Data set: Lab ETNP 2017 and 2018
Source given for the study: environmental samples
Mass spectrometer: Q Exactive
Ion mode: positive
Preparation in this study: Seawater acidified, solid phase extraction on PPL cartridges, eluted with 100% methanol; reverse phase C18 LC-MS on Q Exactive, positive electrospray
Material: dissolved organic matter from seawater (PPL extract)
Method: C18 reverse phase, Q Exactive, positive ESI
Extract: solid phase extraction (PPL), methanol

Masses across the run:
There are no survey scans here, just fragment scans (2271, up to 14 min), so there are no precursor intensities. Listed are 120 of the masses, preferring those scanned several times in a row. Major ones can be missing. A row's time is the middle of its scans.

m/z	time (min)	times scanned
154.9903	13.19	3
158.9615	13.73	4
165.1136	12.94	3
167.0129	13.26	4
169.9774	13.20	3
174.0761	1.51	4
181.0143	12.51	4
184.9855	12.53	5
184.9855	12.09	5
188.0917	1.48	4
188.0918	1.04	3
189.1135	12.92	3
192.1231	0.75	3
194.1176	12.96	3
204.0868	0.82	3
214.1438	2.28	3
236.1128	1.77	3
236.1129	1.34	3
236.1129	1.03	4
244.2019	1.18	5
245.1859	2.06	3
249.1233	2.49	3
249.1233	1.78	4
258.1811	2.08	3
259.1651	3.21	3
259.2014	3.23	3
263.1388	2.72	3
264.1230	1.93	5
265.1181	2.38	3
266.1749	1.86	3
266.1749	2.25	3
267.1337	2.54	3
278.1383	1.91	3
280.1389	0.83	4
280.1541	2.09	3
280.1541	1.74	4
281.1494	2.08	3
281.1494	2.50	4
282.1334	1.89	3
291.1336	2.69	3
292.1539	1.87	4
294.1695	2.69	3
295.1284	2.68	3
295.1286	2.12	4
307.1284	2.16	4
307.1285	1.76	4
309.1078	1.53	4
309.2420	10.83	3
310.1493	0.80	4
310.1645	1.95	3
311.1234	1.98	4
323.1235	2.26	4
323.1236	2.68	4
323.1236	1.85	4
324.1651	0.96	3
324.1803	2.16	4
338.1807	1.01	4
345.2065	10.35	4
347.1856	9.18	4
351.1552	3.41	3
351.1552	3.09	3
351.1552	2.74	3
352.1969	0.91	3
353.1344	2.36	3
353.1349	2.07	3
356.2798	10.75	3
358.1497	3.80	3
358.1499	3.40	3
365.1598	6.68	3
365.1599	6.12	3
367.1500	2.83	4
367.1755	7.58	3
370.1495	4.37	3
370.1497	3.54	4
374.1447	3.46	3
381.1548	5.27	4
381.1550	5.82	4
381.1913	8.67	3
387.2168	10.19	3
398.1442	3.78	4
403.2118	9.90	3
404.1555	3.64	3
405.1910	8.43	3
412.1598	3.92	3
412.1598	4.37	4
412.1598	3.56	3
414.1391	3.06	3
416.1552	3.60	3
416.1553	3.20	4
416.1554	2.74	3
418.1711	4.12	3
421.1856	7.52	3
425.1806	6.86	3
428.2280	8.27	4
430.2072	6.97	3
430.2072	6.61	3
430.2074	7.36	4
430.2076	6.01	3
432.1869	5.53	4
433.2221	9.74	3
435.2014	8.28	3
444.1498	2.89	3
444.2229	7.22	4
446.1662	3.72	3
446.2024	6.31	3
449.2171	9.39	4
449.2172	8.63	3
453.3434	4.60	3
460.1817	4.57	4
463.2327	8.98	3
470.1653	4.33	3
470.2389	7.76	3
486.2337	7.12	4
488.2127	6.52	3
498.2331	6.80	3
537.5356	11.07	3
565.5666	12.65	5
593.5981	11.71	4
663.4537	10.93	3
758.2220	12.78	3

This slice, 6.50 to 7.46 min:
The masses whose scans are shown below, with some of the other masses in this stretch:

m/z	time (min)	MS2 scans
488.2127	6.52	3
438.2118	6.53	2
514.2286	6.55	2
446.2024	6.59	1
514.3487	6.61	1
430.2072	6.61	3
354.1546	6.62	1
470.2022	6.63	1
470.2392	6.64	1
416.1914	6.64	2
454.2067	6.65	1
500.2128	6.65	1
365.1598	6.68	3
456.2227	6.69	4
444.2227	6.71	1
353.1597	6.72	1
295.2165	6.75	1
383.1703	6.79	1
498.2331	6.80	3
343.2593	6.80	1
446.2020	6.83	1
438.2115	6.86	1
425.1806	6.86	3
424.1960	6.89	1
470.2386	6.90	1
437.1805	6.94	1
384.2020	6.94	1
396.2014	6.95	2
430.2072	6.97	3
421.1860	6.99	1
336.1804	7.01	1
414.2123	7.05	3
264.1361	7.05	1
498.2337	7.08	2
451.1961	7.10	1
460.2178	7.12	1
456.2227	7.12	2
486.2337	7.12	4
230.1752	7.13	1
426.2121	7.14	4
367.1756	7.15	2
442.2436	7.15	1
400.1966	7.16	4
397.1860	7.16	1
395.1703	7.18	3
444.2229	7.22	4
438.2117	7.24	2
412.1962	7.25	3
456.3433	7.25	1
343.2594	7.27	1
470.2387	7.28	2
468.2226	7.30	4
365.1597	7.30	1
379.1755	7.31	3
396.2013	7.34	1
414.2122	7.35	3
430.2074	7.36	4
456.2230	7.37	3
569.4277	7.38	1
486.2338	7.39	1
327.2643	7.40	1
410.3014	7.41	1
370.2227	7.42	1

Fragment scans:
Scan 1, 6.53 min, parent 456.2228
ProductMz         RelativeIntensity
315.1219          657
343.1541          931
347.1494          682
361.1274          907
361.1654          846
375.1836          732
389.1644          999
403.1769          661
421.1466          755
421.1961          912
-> Ion formula C22H34NO9+; adduct and structure open.

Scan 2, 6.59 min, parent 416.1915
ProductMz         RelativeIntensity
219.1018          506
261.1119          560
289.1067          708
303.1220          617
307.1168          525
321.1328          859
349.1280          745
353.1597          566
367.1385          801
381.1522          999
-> Ion formula C19H30NO9+; adduct and structure open.
Peak assignments: 219.1018: C13H15O3+; 289.1067: C16H17O5+; 303.1220: C17H19O5+; 307.1168: C16H19O6+; 321.1328: C17H21O6+; 349.1280: C18H21O7+; 353.1597: C18H25O7+; 367.1385: C18H23O8+

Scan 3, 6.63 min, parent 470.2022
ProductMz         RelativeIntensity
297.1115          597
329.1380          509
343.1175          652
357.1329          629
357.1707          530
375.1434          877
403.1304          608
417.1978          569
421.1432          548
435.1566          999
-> Ion formula C22H32NO10+; adduct and structure open.
Peak assignments: 329.1380: C19H21O5+; 343.1175: C19H19O6+; 357.1329: C20H21O6+; 357.1707: C21H25O5+; 375.1434: C20H23O7+; 417.1978: C19H31NO9+•

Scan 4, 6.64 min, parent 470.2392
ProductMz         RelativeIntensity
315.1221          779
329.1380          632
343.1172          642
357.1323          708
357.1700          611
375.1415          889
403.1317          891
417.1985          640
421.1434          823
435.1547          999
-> Ion formula C23H36NO9+; adduct and structure open. Much of the strong signal is not assigned to this ion.

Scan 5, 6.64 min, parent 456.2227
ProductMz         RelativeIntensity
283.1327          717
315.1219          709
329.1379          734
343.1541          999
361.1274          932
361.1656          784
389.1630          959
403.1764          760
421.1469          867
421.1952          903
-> Ion C22H34NO9+, likely [M+NH4]+ of C22H30O9; structure open.

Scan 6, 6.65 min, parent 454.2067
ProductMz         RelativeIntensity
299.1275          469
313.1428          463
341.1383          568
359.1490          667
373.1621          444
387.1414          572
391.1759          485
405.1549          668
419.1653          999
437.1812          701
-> Ion formula C22H32NO9+; adduct and structure open.
Peak assignments: 313.1428: C19H21O4+; 341.1383: C20H21O5+; 359.1490: C20H23O6+; 391.1759: C21H27O7+; 405.1549: C21H25O8+; 437.1812: C22H29O9+

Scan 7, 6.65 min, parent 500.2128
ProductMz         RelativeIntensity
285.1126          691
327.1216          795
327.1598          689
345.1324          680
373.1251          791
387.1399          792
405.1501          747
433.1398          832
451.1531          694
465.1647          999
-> Best ion formula, uncertain: C23H34NO11+.

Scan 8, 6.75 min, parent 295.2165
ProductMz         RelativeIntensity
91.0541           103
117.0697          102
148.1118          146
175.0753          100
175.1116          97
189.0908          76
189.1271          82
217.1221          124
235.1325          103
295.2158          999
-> Ion formula C20H27N2+; adduct and structure open. A better scan would help confirm this.

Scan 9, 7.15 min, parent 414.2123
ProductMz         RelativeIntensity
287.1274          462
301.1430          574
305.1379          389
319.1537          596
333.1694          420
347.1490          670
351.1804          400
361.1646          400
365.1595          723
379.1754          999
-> Ion C20H32NO8+, likely [M+NH4]+ of C20H28O8; structure open.
Peak assignments: 287.1274: C17H19O4+; 301.1430: C18H21O4+; 305.1379: C17H21O5+; 319.1537: C18H23O5+; 333.1694: C19H25O5+; 347.1490: C19H23O6+; 351.1804: C19H27O6+; 361.1646: C20H25O6+; 365.1595: C19H25O7+; 379.1754: C20H27O7+

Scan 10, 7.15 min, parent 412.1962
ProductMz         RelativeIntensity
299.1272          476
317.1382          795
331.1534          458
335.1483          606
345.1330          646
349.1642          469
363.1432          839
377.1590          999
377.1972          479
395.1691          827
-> Ion C20H30NO8+, likely [M+NH4]+ of C20H26O8; structure open.
Peak assignments: 299.1272: C18H19O4+; 317.1382: C18H21O5+; 331.1534: C19H23O5+; 335.1483: C18H23O6+; 345.1330: C19H21O6+; 349.1642: C19H25O6+; 363.1432: C19H23O7+; 377.1590: C20H25O7+; 395.1691: C20H27O8+

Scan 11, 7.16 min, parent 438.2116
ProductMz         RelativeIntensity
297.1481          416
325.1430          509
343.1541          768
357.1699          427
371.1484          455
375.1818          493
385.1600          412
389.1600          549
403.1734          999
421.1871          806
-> Ion C22H32NO8+, likely [M+NH4]+ of C22H28O8; structure open.
Peak assignments: 297.1481: C19H21O3+; 325.1430: C20H21O4+; 343.1541: C20H23O5+; 357.1699: C21H25O5+; 371.1484: C21H23O6+; 375.1818: C21H27O6+; 389.1600: C21H25O7+; 403.1734: C22H27O7+; 421.1871: C22H29O8+

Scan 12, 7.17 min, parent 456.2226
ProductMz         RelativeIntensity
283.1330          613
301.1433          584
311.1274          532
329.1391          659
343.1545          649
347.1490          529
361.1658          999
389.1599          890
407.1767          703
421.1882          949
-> Ion formula C22H34NO9+; adduct and structure open.
Peak assignments: 311.1274: C19H19O4+; 329.1391: C19H21O5+; 343.1545: C20H23O5+; 347.1490: C19H23O6+; 361.1658: C20H25O6+; 389.1599: C21H25O7+

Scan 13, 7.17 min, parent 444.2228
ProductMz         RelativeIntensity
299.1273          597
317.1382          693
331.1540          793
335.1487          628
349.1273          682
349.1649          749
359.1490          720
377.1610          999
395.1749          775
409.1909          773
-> Ion C21H34NO9+, likely [M+NH4]+ of C21H30O9; structure open.
Peak assignments: 299.1273: C18H19O4+; 317.1382: C18H21O5+; 331.1540: C19H23O5+; 335.1487: C18H23O6+; 349.1273: C18H21O7+; 349.1649: C19H25O6+; 359.1490: C20H23O6+; 377.1610: C20H25O7+

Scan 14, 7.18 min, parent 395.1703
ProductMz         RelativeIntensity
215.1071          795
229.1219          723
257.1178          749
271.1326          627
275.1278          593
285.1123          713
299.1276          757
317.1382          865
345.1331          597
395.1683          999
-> Ion C20H27O8+, likely [M+H]+ of C20H26O8; structure open.
Peak assignments: 215.1071: C14H15O2+; 229.1219: C15H17O2+; 257.1178: C16H17O3+; 271.1326: C17H19O3+; 275.1278: C16H19O4+; 285.1123: C17H17O4+; 299.1276: C18H19O4+; 317.1382: C18H21O5+; 345.1331: C19H21O6+; 395.1683: C20H27O8+ precursor

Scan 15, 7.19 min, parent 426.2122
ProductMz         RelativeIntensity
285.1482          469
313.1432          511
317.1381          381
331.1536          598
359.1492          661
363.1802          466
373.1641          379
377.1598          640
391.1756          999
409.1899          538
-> Ion C21H32NO8+, likely [M+NH4]+ of C21H28O8; structure open.
Peak assignments: 285.1482: C18H21O3+; 313.1432: C19H21O4+; 317.1381: C18H21O5+; 331.1536: C19H23O5+; 359.1492: C20H23O6+; 363.1802: C20H27O6+; 373.1641: C21H25O6+; 377.1598: C20H25O7+; 391.1756: C21H27O7+

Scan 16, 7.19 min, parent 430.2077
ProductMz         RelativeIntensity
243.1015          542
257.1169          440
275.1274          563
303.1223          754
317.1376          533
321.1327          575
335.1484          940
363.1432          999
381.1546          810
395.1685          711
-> Ion C20H32NO9+, likely [M+NH4]+ of C20H28O9; structure open.
Peak assignments: 303.1223: C17H19O5+; 317.1376: C18H21O5+; 321.1327: C17H21O6+; 335.1484: C18H23O6+; 363.1432: C19H23O7+; 381.1546: C19H25O8+; 395.1685: C20H27O8+

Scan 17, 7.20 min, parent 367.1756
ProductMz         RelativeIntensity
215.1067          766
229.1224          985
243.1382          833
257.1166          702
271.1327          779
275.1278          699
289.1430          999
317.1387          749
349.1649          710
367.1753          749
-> Ion formula C19H27O7+; adduct and structure open.
Peak assignments: 215.1067: C14H15O2+; 229.1224: C15H17O2+; 243.1382: C16H19O2+; 257.1166: C16H17O3+; 271.1327: C17H19O3+; 275.1278: C16H19O4+; 289.1430: C17H21O4+; 317.1387: C18H21O5+; 349.1649: C19H25O6+; 367.1753: C19H27O7+ precursor

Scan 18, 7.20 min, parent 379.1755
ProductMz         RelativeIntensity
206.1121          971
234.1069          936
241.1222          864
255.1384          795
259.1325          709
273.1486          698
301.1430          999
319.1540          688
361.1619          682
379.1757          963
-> Ion C20H27O7+, likely [M+H]+ of C20H26O7; structure open.
Peak assignments: 241.1222: C16H17O2+; 255.1384: C17H19O2+; 259.1325: C16H19O3+; 273.1486: C17H21O3+; 301.1430: C18H21O4+; 319.1540: C18H23O5+; 379.1757: C20H27O7+ precursor

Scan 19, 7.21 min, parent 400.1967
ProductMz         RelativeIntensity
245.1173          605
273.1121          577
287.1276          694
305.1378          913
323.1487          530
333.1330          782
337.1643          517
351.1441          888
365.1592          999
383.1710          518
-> Ion C19H30NO8+, likely [M+NH4]+ of C19H26O8; structure open.
Peak assignments: 273.1121: C16H17O4+; 287.1276: C17H19O4+; 305.1378: C17H21O5+; 323.1487: C17H23O6+; 333.1330: C18H21O6+; 337.1643: C18H25O6+; 351.1441: C18H23O7+; 365.1592: C19H25O7+; 383.1710: C19H27O8+

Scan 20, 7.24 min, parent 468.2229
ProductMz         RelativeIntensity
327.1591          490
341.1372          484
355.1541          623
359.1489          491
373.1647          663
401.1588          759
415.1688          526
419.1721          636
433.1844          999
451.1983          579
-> Ion C23H34NO9+, likely [M+NH4]+ of C23H30O9; structure open.
Peak assignments: 327.1591: C20H23O4+; 341.1372: C20H21O5+; 355.1541: C21H23O5+; 359.1489: C20H23O6+; 373.1647: C21H25O6+; 401.1588: C22H25O7+; 433.1844: C23H29O8+; 451.1983: C23H31O9+

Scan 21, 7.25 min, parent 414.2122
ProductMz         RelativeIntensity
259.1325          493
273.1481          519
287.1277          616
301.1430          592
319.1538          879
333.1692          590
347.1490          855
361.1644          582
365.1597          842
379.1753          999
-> Ion C20H32NO8+, likely [M+NH4]+ of C20H28O8; structure open.
Peak assignments: 273.1481: C17H21O3+; 287.1277: C17H19O4+; 301.1430: C18H21O4+; 319.1538: C18H23O5+; 333.1692: C19H25O5+; 347.1490: C19H23O6+; 361.1644: C20H25O6+; 365.1597: C19H25O7+; 379.1753: C20H27O7+

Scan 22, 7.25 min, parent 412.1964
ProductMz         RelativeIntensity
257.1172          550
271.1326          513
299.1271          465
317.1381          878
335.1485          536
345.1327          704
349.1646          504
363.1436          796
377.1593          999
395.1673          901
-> Ion C20H30NO8+, likely [M+NH4]+ of C20H26O8; structure open.
Peak assignments: 271.1326: C17H19O3+; 299.1271: C18H19O4+; 317.1381: C18H21O5+; 335.1485: C18H23O6+; 345.1327: C19H21O6+; 349.1646: C19H25O6+; 363.1436: C19H23O7+; 377.1593: C20H25O7+

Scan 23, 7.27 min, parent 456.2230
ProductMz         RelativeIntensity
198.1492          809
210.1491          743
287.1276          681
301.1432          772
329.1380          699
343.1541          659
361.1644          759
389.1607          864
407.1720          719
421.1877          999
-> Ion formula C22H34NO9+; adduct and structure open.
Peak assignments: 198.1492: C11H20NO2+; 210.1491: C12H20NO2+; 329.1380: C19H21O5+; 343.1541: C20H23O5+; 361.1644: C20H25O6+; 389.1607: C21H25O7+; 407.1720: C21H27O8+; 421.1877: C22H29O8+

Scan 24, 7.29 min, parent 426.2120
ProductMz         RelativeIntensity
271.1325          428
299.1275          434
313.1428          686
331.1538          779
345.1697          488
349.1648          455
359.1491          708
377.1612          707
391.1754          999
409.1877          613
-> Ion C21H32NO8+, likely [M+NH4]+ of C21H28O8; structure open.
Peak assignments: 299.1275: C18H19O4+; 313.1428: C19H21O4+; 331.1538: C19H23O5+; 345.1697: C20H25O5+; 349.1648: C19H25O6+; 359.1491: C20H23O6+; 377.1612: C20H25O7+; 391.1754: C21H27O7+

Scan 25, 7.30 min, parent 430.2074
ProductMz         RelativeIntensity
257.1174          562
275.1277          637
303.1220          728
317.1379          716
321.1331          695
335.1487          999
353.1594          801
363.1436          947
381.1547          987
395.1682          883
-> Ion C20H32NO9+, likely [M+NH4]+ of C20H28O9; structure open.
Peak assignments: 303.1220: C17H19O5+; 317.1379: C18H21O5+; 321.1331: C17H21O6+; 335.1487: C18H23O6+; 353.1594: C18H25O7+; 363.1436: C19H23O7+; 381.1547: C19H25O8+; 395.1682: C20H27O8+

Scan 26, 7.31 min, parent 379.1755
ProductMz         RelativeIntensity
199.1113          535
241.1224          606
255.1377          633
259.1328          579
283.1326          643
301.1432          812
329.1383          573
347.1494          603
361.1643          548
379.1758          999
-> Ion formula C20H27O7+; adduct and structure open.
Peak assignments: 199.1113: C14H15O+; 241.1224: C16H17O2+; 255.1377: C17H19O2+; 259.1328: C16H19O3+; 283.1326: C18H19O3+; 301.1432: C18H21O4+; 329.1383: C19H21O5+; 347.1494: C19H23O6+; 361.1643: C20H25O6+; 379.1758: C20H27O7+ precursor

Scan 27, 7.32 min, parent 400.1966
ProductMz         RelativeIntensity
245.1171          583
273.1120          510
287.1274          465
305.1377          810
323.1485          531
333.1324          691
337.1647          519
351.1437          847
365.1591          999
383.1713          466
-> Ion C19H30NO8+, likely [M+NH4]+ of C19H26O8; structure open.
Peak assignments: 273.1120: C16H17O4+; 287.1274: C17H19O4+; 305.1377: C17H21O5+; 323.1485: C17H23O6+; 333.1324: C18H21O6+; 337.1647: C18H25O6+; 351.1437: C18H23O7+; 365.1591: C19H25O7+; 383.1713: C19H27O8+

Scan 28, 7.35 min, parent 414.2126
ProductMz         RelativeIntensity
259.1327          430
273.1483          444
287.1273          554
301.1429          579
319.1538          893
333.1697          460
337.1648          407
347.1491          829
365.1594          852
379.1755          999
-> Ion C20H32NO8+, likely [M+NH4]+ of C20H28O8; structure open.
Peak assignments: 273.1483: C17H21O3+; 287.1273: C17H19O4+; 301.1429: C18H21O4+; 319.1538: C18H23O5+; 333.1697: C19H25O5+; 337.1648: C18H25O6+; 347.1491: C19H23O6+; 365.1594: C19H25O7+; 379.1755: C20H27O7+

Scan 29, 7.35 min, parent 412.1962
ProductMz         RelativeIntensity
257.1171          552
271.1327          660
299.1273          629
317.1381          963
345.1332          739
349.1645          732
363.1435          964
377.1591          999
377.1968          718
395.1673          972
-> Ion C20H30NO8+, likely [M+NH4]+ of C20H26O8; structure open.
Peak assignments: 271.1327: C17H19O3+; 299.1273: C18H19O4+; 317.1381: C18H21O5+; 345.1332: C19H21O6+; 349.1645: C19H25O6+; 363.1435: C19H23O7+; 377.1591: C20H25O7+

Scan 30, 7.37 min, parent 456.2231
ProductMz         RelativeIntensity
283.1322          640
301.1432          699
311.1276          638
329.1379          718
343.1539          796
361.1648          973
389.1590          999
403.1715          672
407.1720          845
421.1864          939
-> Ion C22H34NO9+, likely [M+NH4]+ of C22H30O9; structure open.
Peak assignments: 311.1276: C19H19O4+; 329.1379: C19H21O5+; 343.1539: C20H23O5+; 361.1648: C20H25O6+; 389.1590: C21H25O7+; 407.1720: C21H27O8+; 421.1864: C22H29O8+

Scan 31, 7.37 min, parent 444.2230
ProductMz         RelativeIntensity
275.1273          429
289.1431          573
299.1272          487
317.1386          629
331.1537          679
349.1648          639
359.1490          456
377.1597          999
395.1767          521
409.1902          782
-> Ion C21H34NO9+, likely [M+NH4]+ of C21H30O9; structure open.
Peak assignments: 299.1272: C18H19O4+; 317.1386: C18H21O5+; 331.1537: C19H23O5+; 349.1648: C19H25O6+; 359.1490: C20H23O6+; 377.1597: C20H25O7+

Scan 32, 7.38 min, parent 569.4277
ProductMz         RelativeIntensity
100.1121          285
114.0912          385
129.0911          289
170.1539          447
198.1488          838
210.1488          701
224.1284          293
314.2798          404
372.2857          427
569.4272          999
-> Ion C30H57N4O6+, likely [M+H]+ of C30H56N4O6; structure open. Likely class: Fatty Acyls.
Peak assignments: 100.1121: C6H14N+; 114.0912: C6H12NO+; 129.0911: C7H13O2+; 170.1539: C10H20NO+; 198.1488: C11H20NO2+; 210.1488: C12H20NO2+; 224.1284: C12H18NO3+; 314.2798: C17H36N3O2+; 372.2857: C19H38N3O4+; 569.4272: C30H57N4O6+ precursor

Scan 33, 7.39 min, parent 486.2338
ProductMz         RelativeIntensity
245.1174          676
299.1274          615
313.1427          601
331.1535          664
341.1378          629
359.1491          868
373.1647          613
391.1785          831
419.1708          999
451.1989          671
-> Ion formula C23H36NO10+; adduct and structure open.
Peak assignments: 245.1174: C15H17O3+; 341.1378: C20H21O5+; 359.1491: C20H23O6+; 373.1647: C21H25O6+; 419.1708: C22H27O8+

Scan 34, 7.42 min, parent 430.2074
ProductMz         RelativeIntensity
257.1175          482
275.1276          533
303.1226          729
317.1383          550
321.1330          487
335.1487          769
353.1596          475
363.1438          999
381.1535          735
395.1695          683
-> Ion C20H32NO9+, likely [M+NH4]+ of C20H28O9; structure open.
Peak assignments: 303.1226: C17H19O5+; 317.1383: C18H21O5+; 321.1330: C17H21O6+; 335.1487: C18H23O6+; 353.1596: C18H25O7+; 363.1438: C19H23O7+; 381.1535: C19H25O8+; 395.1695: C20H27O8+

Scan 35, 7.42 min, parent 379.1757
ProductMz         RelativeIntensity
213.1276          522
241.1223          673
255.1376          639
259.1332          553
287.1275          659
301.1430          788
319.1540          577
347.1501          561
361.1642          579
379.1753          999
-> Ion formula C20H27O7+; adduct and structure open.
Peak assignments: 213.1276: C15H17O+; 241.1223: C16H17O2+; 255.1376: C17H19O2+; 259.1332: C16H19O3+; 287.1275: C17H19O4+; 301.1430: C18H21O4+; 319.1540: C18H23O5+; 347.1501: C19H23O6+; 361.1642: C20H25O6+; 379.1753: C20H27O7+ precursor

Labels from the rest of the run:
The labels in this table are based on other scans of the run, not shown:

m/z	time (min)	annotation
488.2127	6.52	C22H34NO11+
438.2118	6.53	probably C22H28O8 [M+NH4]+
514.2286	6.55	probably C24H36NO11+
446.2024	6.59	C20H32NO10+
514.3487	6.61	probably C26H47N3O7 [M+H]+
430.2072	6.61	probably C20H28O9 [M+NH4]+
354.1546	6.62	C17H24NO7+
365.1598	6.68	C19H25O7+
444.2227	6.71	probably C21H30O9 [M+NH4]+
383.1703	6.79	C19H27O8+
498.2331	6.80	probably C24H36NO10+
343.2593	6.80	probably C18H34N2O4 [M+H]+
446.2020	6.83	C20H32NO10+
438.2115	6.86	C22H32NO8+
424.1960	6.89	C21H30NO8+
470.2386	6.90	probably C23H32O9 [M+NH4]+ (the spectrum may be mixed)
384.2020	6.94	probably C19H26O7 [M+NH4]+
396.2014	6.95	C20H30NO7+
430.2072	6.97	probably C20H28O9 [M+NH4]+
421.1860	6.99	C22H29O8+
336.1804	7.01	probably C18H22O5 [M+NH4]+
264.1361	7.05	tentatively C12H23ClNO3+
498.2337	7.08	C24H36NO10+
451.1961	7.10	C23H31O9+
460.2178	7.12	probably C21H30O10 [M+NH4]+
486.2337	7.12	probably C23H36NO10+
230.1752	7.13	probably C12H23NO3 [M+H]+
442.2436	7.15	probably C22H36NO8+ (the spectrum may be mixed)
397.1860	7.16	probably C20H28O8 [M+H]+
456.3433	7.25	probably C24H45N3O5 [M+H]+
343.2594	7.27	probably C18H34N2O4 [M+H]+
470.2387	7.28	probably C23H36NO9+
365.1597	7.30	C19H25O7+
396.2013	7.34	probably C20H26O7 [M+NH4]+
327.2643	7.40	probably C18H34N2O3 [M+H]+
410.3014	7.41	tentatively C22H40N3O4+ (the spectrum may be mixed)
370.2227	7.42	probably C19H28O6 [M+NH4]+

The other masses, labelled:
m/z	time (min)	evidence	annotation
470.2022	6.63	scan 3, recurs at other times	C22H32NO10+ (perhaps background, or a peak's tail)
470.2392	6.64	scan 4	probably C23H36NO9+ (the spectrum may be mixed)
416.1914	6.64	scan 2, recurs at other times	C19H30NO9+ (perhaps background, or a peak's tail)
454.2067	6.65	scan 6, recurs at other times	C22H32NO9+ (perhaps background, or a peak's tail)
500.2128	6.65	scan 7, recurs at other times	tentatively C23H34NO11+ (perhaps background, or a peak's tail)
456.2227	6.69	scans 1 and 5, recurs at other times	probably C22H30O9 [M+NH4]+ (perhaps background, or a peak's tail)
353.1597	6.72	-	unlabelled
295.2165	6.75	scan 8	probably C20H27N2+
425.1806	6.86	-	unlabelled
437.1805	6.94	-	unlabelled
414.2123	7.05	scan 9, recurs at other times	probably C20H28O8 [M+NH4]+ (perhaps background, or a peak's tail)
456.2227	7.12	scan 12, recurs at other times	C22H34NO9+ (perhaps background, or a peak's tail)
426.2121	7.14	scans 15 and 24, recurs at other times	probably C21H28O8 [M+NH4]+ (perhaps background, or a peak's tail)
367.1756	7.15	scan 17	C19H27O7+
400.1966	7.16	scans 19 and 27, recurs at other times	probably C19H26O8 [M+NH4]+ (perhaps background, or a peak's tail)
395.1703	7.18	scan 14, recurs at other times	probably C20H26O8 [M+H]+ (perhaps background, or a peak's tail)
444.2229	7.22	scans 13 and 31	probably C21H30O9 [M+NH4]+
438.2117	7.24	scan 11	probably C22H28O8 [M+NH4]+
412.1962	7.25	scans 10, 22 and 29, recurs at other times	probably C20H26O8 [M+NH4]+ (perhaps background, or a peak's tail)
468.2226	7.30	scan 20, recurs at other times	probably C23H30O9 [M+NH4]+ (perhaps background, or a peak's tail)
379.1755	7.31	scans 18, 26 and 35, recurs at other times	probably C20H26O7 [M+H]+ (perhaps background, or a peak's tail)
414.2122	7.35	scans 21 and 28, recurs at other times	probably C20H28O8 [M+NH4]+ (perhaps background, or a peak's tail)
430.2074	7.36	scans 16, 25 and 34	probably C20H28O9 [M+NH4]+
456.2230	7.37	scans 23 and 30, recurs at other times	probably C22H30O9 [M+NH4]+ (perhaps background, or a peak's tail)
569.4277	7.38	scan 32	probably C30H56N4O6 [M+H]+
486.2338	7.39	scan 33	C23H36NO10+